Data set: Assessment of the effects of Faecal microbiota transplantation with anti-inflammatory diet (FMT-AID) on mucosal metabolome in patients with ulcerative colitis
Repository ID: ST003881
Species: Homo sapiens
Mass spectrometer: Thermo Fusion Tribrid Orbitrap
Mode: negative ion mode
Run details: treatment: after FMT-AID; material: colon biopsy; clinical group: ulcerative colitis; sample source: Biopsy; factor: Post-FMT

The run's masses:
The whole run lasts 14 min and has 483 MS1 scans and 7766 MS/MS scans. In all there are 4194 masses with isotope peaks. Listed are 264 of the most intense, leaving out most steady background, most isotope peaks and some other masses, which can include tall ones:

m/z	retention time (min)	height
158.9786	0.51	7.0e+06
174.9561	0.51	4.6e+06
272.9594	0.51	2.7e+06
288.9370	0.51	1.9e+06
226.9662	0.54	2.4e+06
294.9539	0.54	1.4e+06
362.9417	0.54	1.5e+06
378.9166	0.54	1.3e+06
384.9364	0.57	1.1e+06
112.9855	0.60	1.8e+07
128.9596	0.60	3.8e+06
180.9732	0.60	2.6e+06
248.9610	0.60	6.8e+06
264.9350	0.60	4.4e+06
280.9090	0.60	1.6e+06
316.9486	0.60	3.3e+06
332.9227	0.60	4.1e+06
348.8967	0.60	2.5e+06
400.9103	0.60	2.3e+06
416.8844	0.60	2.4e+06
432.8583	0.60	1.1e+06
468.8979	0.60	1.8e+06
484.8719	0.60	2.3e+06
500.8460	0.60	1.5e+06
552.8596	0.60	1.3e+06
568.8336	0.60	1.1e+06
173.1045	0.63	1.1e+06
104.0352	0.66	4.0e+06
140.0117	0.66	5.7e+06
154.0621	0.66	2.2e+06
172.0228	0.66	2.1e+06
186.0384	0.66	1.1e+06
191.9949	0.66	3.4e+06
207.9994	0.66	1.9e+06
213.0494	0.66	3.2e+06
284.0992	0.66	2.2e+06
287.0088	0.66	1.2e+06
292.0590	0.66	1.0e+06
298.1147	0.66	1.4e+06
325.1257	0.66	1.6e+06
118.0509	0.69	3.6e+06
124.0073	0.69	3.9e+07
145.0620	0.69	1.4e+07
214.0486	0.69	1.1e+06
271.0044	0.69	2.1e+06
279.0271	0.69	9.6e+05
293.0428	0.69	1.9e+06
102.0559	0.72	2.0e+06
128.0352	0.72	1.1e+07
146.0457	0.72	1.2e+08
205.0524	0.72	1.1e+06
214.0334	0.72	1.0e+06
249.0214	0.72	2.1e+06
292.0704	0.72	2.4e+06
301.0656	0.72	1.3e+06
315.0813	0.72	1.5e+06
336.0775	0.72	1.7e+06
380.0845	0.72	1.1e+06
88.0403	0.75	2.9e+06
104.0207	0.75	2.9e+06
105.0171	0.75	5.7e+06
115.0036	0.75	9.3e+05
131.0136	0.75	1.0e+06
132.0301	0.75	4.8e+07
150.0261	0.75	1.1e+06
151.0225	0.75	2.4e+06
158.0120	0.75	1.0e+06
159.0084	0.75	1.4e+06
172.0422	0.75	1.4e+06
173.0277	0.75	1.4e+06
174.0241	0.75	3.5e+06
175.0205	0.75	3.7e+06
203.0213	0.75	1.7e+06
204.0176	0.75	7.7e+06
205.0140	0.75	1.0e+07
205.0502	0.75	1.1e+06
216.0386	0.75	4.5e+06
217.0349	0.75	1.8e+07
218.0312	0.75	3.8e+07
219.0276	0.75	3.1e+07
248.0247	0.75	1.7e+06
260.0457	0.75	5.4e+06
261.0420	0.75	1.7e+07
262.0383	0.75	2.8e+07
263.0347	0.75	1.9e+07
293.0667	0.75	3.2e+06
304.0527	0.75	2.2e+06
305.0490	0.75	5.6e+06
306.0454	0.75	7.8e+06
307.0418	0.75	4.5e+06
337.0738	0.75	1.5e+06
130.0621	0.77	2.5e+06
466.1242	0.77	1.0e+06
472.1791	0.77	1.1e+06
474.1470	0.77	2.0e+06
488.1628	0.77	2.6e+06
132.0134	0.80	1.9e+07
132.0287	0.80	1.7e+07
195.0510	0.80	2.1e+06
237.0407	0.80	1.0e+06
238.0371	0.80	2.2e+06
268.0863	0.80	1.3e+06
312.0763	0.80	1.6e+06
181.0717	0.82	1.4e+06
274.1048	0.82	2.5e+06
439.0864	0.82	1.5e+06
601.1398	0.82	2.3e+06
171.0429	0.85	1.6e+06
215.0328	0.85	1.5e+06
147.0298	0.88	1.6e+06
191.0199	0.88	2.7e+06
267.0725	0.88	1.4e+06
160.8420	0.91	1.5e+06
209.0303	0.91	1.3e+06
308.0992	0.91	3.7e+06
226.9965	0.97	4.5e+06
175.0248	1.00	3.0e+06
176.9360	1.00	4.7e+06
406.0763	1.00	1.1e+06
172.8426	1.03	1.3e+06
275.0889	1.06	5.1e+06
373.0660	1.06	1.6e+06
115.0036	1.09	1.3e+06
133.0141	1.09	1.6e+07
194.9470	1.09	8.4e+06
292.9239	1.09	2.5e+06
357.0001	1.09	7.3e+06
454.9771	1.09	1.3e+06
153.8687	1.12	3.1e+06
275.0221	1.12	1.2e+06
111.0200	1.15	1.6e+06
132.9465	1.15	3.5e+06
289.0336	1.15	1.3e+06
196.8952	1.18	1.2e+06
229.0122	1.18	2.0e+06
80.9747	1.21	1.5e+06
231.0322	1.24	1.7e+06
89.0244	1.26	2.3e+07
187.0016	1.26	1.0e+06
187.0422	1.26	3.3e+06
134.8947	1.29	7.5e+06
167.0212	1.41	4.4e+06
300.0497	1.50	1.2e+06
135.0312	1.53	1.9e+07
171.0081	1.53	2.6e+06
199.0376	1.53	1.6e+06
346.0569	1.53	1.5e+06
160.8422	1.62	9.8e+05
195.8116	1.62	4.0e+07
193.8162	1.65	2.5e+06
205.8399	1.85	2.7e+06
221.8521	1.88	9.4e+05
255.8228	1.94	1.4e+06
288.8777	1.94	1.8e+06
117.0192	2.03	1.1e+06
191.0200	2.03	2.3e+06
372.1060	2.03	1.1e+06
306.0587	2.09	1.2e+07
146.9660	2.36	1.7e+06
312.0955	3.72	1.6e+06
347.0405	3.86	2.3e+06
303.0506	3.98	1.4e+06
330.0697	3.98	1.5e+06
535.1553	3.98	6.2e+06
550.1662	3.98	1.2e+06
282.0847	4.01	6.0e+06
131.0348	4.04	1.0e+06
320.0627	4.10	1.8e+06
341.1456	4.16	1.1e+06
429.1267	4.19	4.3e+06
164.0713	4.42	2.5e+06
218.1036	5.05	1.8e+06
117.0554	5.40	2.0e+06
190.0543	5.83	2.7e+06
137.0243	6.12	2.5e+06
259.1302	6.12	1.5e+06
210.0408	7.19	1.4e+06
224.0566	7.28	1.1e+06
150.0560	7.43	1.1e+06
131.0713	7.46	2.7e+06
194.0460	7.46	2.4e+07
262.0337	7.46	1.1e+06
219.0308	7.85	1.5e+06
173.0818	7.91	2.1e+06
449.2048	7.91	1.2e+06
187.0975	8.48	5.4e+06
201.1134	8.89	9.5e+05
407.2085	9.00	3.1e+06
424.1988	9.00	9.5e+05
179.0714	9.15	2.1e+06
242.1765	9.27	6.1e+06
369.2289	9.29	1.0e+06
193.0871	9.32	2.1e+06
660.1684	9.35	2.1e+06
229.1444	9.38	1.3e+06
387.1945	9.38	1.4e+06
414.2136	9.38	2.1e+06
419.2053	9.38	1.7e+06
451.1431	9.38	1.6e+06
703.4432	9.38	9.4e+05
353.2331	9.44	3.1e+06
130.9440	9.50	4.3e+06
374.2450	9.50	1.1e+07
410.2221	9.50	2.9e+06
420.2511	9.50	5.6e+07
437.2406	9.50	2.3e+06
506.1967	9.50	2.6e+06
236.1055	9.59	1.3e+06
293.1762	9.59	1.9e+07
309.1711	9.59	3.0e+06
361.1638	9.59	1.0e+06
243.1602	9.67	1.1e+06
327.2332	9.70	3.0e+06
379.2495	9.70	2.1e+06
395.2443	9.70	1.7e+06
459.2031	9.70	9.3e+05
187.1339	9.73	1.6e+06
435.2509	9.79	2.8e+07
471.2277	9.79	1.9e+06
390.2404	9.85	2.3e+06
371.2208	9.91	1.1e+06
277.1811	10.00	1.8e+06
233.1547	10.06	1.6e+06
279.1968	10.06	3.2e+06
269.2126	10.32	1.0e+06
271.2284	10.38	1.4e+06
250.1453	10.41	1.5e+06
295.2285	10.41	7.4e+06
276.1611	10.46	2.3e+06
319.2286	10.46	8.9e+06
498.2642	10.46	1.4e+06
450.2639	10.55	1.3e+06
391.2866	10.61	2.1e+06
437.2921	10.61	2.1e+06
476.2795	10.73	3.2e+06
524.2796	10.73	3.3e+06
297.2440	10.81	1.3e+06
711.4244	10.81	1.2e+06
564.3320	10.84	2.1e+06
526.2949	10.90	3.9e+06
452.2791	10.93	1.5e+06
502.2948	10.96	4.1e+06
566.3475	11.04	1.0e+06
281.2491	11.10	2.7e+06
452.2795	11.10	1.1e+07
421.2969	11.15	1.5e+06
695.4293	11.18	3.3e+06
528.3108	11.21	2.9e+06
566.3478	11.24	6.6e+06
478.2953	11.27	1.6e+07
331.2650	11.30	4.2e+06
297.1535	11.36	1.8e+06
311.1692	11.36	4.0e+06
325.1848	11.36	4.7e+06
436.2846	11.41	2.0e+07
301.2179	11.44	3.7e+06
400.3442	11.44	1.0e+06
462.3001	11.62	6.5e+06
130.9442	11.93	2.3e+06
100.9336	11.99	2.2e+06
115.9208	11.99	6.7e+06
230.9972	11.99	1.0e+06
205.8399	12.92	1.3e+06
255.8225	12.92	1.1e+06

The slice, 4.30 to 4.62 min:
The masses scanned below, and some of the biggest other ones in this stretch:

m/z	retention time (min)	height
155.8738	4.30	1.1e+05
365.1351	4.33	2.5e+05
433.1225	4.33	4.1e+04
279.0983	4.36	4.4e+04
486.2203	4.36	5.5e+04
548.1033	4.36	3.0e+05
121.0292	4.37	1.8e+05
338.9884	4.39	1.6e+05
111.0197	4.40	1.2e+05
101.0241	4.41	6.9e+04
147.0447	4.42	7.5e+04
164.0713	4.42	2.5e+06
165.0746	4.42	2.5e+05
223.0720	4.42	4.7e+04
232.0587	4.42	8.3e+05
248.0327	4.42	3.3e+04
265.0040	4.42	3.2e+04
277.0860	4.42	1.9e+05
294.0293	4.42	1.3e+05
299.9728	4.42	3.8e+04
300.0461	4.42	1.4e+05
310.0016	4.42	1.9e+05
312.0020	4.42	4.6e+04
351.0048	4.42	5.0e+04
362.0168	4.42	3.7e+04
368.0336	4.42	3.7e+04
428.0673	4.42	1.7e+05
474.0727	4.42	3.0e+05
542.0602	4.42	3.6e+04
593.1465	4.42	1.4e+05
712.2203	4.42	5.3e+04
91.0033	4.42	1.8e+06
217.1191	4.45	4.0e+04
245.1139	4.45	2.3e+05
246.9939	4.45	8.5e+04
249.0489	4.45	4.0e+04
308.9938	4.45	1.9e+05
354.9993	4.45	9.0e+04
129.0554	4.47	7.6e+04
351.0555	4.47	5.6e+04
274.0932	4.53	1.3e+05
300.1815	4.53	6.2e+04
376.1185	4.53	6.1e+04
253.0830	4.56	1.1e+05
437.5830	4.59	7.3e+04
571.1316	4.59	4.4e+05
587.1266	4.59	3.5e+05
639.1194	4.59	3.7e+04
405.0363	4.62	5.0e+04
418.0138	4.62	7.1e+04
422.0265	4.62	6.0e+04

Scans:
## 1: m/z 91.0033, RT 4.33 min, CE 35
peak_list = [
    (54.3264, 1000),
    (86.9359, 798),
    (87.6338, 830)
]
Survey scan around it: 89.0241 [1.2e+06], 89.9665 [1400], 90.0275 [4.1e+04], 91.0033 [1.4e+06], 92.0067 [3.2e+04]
Reads as inorganic or metal-containing ion. This scan alone may not settle the call. Confidence 0.71.

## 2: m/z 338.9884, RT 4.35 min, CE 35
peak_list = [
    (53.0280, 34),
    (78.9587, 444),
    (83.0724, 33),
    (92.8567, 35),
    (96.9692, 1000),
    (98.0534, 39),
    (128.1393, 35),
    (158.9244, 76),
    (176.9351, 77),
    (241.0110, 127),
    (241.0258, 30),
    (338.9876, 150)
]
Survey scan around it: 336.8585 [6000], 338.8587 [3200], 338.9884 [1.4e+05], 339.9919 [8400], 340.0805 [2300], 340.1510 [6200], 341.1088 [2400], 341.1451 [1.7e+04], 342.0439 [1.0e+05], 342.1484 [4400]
Likely formula C6H14O12P2 ([M-H]-, ion C6H13O12P2-). Confidence 0.99. Class: Organooxygen compounds.
Annotated peaks: 338.9876 = C6H13O12P2- (precursor); 241.0110 = C6H10O8P- (H3PO4 lost); 96.9692 = H2O4P-; 78.9587 = O3P-

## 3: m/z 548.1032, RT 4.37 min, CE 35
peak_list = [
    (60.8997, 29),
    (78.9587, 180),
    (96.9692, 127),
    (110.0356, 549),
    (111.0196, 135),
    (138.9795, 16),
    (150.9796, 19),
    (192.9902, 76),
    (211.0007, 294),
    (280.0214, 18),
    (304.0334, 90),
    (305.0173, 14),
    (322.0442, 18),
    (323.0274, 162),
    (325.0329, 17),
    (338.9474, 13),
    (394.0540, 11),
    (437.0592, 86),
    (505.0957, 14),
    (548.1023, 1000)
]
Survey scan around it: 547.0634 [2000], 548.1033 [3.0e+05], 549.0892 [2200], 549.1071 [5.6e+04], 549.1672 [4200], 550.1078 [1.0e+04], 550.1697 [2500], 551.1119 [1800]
Tentatively Nc1ccn(C2OC(CO)C(OP(=O)(O)OCC3OC(n4ccc(=O)[nH]c4=O)C(O)C3O)C2O)c(=O)n1 or a related isomer (C18H24N5O13P, [M-H]-). Confidence 0.52. Class: Pyrimidine nucleotides.
Annotated peaks: 548.1023 = C18H23N5O13P- (precursor); 437.0592 = C14H18N2O12P- (C4H5N3O lost); 323.0274 = C9H12N2O9P-; 304.0334 = C9H11N3O7P-; 211.0007 = C5H8O7P-; 192.9902 = C5H6O6P-; 111.0196 = C4H3N2O2-; 110.0356 = C4H4N3O-; 96.9692 = H2O4P-; 78.9587 = O3P-
Ranked candidates for C18H24N5O13P [M-H]-: Nc1ccn(C2OC(CO)C(OP(=O)(O)OCC3OC(n4ccc(=O)[nH]c4=O)C(O)C3O)C2O)c(=O)n1 0.41; Nc1ccn(C2OC(COP(=O)(O)OC3C(CO)OC(n4ccc(=O)[nH]c4=O)C3O)C(O)C2O)c(=O)n1 0.28; none of these 0.31

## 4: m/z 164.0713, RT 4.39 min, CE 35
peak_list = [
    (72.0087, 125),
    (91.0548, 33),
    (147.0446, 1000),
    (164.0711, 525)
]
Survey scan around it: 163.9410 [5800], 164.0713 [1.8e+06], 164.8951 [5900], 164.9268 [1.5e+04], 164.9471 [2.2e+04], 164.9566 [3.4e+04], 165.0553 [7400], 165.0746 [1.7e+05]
The ion is C9H10NO2-. Confidence 1.00. Class: Carboxylic acids and derivatives.
Annotated peaks: 164.0711 = C9H10NO2- (precursor); 147.0446 = C9H7O2- (NH3 lost); 72.0087 = C2H2NO2- (C7H8 lost)

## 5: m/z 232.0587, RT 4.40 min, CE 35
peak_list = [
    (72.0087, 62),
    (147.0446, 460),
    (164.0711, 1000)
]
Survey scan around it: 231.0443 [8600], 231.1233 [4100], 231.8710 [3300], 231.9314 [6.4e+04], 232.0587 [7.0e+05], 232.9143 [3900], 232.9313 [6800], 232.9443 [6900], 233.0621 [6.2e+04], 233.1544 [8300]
[M-H+HCOONa]- of C9H11NO2, probably Phenylalanine, NC(Cc1ccccc1)C(=O)O. This ion alone may not settle the call. Confidence 0.84.
Annotated peaks: 164.0711 = C9H10NO2- (CHNaO2 lost); 147.0446 = C9H7O2- (*C(Cc1ccccc1)C(=O)O); 72.0087 = C2H2NO2- (C8H9NaO2 lost)

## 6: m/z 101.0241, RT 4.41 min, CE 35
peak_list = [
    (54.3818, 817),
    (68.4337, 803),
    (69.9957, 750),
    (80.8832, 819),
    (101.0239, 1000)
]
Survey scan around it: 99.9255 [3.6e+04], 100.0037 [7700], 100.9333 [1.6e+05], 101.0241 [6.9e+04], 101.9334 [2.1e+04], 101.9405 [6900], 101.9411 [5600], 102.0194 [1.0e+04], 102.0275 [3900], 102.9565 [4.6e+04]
The ion is C4H5O3-. Possibly formed in the source. Much of the strong signal is not assigned to this ion. The spectrum may be mixed.

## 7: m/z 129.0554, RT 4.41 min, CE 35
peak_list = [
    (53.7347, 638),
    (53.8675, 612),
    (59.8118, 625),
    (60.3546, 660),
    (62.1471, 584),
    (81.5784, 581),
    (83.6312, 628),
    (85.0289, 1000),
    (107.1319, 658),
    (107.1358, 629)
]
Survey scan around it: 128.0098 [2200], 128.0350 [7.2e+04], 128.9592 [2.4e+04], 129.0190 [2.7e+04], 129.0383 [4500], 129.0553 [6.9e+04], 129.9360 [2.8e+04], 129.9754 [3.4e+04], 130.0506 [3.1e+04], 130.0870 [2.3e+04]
The ion is C6H9O3-. This scan alone may not settle the call. Much of the strong signal is not assigned to this ion.

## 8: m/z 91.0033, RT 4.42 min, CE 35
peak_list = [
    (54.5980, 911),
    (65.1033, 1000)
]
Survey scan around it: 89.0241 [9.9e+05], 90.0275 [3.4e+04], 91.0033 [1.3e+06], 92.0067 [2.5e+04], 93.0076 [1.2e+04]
Reads as inorganic or metal-containing ion. This scan alone may not settle the call. Confidence 0.70.

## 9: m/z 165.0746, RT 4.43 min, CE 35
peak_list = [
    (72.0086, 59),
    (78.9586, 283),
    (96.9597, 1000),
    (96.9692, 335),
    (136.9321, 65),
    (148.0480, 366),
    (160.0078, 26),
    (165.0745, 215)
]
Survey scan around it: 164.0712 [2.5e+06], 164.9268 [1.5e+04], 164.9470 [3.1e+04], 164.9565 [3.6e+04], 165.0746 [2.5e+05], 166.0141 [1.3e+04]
Precursor loses NH3 to 148.0480. No formula scored well. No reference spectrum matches.

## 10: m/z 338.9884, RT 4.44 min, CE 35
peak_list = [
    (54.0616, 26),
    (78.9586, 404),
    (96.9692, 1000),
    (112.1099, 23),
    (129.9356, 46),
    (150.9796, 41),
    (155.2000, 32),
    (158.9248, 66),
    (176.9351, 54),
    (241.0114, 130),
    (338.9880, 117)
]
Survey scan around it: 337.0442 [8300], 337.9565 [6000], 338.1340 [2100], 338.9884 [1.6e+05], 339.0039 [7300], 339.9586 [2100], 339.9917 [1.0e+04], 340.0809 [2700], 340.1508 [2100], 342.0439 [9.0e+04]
Likely formula C6H14O12P2 ([M-H]-, ion C6H13O12P2-). Confidence 0.99. Class: Organooxygen compounds.
Annotated peaks: 338.9880 = C6H13O12P2- (precursor); 241.0114 = C6H10O8P- (H3PO4 lost); 150.9796 = C3H4O5P- (C3H9O7P lost); 96.9692 = H2O4P-; 78.9586 = O3P-

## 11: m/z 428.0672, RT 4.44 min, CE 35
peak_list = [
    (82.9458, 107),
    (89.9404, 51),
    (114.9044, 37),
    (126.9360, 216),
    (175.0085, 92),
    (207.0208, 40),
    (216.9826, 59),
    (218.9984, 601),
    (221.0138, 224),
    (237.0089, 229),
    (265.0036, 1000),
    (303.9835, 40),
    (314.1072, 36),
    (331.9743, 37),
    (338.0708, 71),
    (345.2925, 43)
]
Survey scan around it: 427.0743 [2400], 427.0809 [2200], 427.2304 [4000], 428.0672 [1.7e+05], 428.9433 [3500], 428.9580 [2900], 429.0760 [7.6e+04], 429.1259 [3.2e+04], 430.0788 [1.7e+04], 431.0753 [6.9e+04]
Tentative formulas, best first: C18H20ClNO7P-, score 0.13. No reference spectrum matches.

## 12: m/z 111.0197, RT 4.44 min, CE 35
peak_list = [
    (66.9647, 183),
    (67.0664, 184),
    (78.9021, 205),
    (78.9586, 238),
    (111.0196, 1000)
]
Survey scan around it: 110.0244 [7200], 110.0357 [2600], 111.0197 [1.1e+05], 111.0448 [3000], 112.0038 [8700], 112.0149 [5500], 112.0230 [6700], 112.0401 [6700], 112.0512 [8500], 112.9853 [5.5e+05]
Reads as inorganic or metal-containing ion. Confidence 0.65.

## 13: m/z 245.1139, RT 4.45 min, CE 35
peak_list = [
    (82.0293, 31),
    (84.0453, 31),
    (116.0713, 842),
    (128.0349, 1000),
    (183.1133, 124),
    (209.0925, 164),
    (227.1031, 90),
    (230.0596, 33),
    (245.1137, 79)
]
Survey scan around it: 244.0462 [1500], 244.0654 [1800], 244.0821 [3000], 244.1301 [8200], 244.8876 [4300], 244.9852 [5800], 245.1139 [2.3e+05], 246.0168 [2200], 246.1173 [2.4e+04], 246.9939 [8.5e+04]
The ion is C10H17N2O5-. Confidence 1.00. Class: Carboxylic acids and derivatives.
Annotated peaks: 245.1137 = C10H17N2O5- (precursor); 227.1031 = C10H15N2O4- (H2O lost); 209.0925 = C10H13N2O3- (2 H2O lost); 183.1133 = C9H15N2O2- (CH2O3 lost); 128.0349 = C5H6NO3- (C5H11NO2 lost); 116.0713 = C5H10NO2- (C5H7NO3 lost)

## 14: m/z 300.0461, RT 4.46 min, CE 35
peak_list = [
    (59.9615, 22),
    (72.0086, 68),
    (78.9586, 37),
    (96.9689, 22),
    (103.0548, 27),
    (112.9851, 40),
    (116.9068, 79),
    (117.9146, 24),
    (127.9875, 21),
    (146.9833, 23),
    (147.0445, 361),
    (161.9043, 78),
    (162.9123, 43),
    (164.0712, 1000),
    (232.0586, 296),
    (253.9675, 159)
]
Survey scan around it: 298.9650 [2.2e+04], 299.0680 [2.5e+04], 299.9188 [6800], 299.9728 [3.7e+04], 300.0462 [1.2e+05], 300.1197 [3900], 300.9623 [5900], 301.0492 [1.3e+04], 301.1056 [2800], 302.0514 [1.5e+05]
Tentative formulas, best first: C13H15ClNO3S-, score 0.22. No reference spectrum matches.

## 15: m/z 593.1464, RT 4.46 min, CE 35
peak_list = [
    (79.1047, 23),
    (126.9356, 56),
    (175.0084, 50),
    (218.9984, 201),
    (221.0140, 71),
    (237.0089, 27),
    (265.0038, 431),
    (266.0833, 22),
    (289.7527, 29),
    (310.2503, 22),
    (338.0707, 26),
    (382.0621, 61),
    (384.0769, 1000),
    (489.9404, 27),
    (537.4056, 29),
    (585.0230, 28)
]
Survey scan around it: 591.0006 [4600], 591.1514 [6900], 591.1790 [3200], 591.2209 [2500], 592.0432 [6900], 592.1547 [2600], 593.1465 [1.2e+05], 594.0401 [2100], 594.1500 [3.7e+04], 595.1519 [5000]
Tentative formulas, best first: C26H29N2O12S-, score 0.13. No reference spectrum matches.

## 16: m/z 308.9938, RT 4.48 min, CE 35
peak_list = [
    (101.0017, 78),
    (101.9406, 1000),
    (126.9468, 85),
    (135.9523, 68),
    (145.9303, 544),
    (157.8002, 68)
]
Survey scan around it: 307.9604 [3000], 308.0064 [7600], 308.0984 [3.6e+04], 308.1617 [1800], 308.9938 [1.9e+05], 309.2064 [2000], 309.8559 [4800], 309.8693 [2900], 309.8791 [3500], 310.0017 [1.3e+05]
Reads as inorganic or metal-containing ion. This scan alone may not settle the call. Confidence 0.78.

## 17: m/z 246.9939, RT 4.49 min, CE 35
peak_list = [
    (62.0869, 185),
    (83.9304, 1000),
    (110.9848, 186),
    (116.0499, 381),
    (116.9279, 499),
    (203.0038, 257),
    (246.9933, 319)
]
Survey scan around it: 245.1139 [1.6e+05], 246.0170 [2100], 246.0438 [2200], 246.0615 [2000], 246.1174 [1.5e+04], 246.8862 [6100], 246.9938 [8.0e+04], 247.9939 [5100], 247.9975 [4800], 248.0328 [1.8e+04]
Reads as inorganic or metal-containing ion. Confidence 0.80.

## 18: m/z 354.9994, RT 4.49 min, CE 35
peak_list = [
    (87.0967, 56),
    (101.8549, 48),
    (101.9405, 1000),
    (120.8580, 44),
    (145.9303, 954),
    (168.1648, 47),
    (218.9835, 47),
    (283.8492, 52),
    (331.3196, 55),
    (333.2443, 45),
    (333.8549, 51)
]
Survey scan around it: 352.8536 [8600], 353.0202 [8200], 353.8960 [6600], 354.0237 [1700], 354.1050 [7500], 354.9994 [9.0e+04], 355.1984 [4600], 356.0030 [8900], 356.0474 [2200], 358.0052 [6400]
Reads as inorganic or metal-containing ion. Confidence 0.65.

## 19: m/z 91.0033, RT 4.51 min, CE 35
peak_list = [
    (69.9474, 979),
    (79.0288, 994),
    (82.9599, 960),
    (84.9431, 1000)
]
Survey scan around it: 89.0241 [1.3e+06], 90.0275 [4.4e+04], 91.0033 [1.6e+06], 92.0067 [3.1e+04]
Reads as inorganic or metal-containing ion. Confidence 0.65.

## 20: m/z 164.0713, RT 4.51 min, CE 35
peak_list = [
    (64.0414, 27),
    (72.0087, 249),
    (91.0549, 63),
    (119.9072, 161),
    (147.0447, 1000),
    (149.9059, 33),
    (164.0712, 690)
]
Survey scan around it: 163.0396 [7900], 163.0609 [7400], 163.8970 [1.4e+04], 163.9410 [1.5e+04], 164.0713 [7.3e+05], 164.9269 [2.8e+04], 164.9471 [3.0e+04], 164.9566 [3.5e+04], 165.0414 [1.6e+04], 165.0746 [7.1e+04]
Comes out with scan 5, and the two masses fit one molecule, C9H11NO2, as [M-H+HCOONa]- there and [M-H]- here. Phenylalanine, NC(Cc1ccccc1)C(=O)O; C9H11NO2, [M-H]-. No standard was run. Confidence 0.99. Class: Carboxylic acids and derivatives.
Annotated peaks: 164.0712 = C9H10NO2- (precursor); 147.0447 = C9H7O2- (NH3 lost); 91.0549 = C7H7- (*Cc1ccccc1); 72.0087 = C2H2NO2- (C7H8 lost)
Ranked candidates for C9H11NO2 [M-H]-: Phenylalanine, NC(Cc1ccccc1)C(=O)O 0.99; none of these 0.01

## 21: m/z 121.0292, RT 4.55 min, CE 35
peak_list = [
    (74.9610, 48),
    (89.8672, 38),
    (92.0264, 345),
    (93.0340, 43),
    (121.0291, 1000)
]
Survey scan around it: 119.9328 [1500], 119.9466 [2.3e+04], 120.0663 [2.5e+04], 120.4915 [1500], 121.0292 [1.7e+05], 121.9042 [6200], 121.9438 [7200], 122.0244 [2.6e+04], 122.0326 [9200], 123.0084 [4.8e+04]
Likely formula C7H6O2 ([M-H]-, ion C7H5O2-). Confidence 0.98. Class: Organooxygen compounds.
Annotated peaks: 121.0291 = C7H5O2- (precursor); 93.0340 = C6H5O- (CO lost); 92.0264 = C6H4O-•
Ranked candidates for C7H6O2 [M-H]-: 3-(hydroxymethylidene)cyclopenta-1,4-diene-1-carbaldehyde, O=CC1=CC(=CO)C=C1 0.13; 4-hydroxybenzaldehyde, O=Cc1ccc(O)cc1 0.10; 3-Hydroxybenzaldehyde, O=Cc1cccc(O)c1 0.08; none of these 0.69

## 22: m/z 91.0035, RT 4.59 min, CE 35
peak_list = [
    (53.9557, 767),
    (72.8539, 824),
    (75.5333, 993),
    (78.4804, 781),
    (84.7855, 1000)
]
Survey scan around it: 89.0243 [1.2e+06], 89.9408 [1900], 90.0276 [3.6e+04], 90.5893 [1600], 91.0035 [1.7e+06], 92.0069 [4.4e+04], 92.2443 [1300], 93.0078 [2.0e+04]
Reads as inorganic or metal-containing ion. This scan alone may not settle the call. Confidence 0.78.

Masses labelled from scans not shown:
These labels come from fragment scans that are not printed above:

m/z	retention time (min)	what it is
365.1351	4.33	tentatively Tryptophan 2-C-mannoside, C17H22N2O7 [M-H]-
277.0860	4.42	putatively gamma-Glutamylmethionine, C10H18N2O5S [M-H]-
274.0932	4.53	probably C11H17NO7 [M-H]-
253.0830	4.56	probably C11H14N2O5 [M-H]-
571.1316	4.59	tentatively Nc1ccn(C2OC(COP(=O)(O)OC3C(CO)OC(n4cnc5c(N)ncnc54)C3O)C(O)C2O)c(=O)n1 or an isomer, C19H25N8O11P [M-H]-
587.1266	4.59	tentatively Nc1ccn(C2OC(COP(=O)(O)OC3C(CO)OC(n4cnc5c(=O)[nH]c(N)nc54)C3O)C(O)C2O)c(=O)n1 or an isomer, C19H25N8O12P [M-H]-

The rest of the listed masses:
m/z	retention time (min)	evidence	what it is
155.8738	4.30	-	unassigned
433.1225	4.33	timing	probably [M-H+HCOONa]- of the molecule that gives 365.1351 (tentatively Tryptophan 2-C-mannoside)
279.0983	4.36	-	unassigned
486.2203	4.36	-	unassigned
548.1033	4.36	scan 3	tentatively Nc1ccn(C2OC(CO)C(OP(=O)(O)OCC3OC(n4ccc(=O)[nH]c4=O)C(O)C3O)C2O)c(=O)n1 or an isomer, C18H24N5O13P [M-H]-
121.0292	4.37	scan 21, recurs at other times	probably C7H6O2 [M-H]- (perhaps background, or a peak's tail)
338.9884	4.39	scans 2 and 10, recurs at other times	probably C6H14O12P2 [M-H]- (perhaps background, or a peak's tail)
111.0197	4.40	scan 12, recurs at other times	probably an inorganic or metal-containing ion (perhaps background, or a peak's tail)
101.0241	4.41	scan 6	probably C4H5O3- (the spectrum may be mixed)
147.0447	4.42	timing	probably an in-source fragment of the molecule that gives 164.0713 (Phenylalanine)
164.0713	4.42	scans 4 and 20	Phenylalanine, C9H11NO2 [M-H]-
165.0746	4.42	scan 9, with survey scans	probably an isotope peak of 164.0713
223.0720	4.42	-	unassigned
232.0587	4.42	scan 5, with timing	probably [M-H+HCOONa]- of the molecule that gives 164.0713 (Phenylalanine)
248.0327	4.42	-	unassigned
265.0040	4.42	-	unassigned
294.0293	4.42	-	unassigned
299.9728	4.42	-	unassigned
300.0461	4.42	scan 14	unassigned
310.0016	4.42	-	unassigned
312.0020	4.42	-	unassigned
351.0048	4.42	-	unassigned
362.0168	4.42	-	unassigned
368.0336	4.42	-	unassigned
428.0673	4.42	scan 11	unassigned
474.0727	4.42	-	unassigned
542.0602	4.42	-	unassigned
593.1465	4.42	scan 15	unassigned
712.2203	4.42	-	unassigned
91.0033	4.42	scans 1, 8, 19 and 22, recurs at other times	probably an inorganic or metal-containing ion (perhaps background, or a peak's tail)
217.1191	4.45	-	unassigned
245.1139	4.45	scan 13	C10H17N2O5-
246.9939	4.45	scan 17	probably an inorganic or metal-containing ion
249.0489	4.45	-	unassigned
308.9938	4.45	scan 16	probably an inorganic or metal-containing ion
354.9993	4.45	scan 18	probably an inorganic or metal-containing ion
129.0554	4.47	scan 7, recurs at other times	probably C6H9O3- (the spectrum may be mixed) (perhaps background, or a peak's tail)
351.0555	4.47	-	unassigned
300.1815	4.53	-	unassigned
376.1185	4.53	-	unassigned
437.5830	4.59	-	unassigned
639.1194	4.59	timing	probably [M-H+HCOONa]- of the molecule that gives 571.1316 (C19H25N8O11P)
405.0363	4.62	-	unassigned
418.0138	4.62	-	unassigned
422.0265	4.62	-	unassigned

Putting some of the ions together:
- At 4.33 min, 2 masses probably come from one molecule, tentatively Tryptophan 2-C-mannoside (C17H22N2O7): 365.1351 [M-H]- and 433.1225 [M-H+HCOONa]-.
- At 4.42 min, 3 masses probably come from one molecule, Phenylalanine (C9H11NO2): 164.0713 [M-H]-, 232.0587 [M-H+HCOONa]- and 147.0447 fragment.
- At 4.59 min, 2 masses probably come from one molecule, tentatively Nc1ccn(C2OC(COP(=O)(O)OC3C(CO)OC(n4cnc5c(N)ncnc54)C3O)C(O)C2O)c(=O)n1 or an isomer (C19H25N8O11P): 571.1316 [M-H]- and 639.1194 [M-H+HCOONa]-.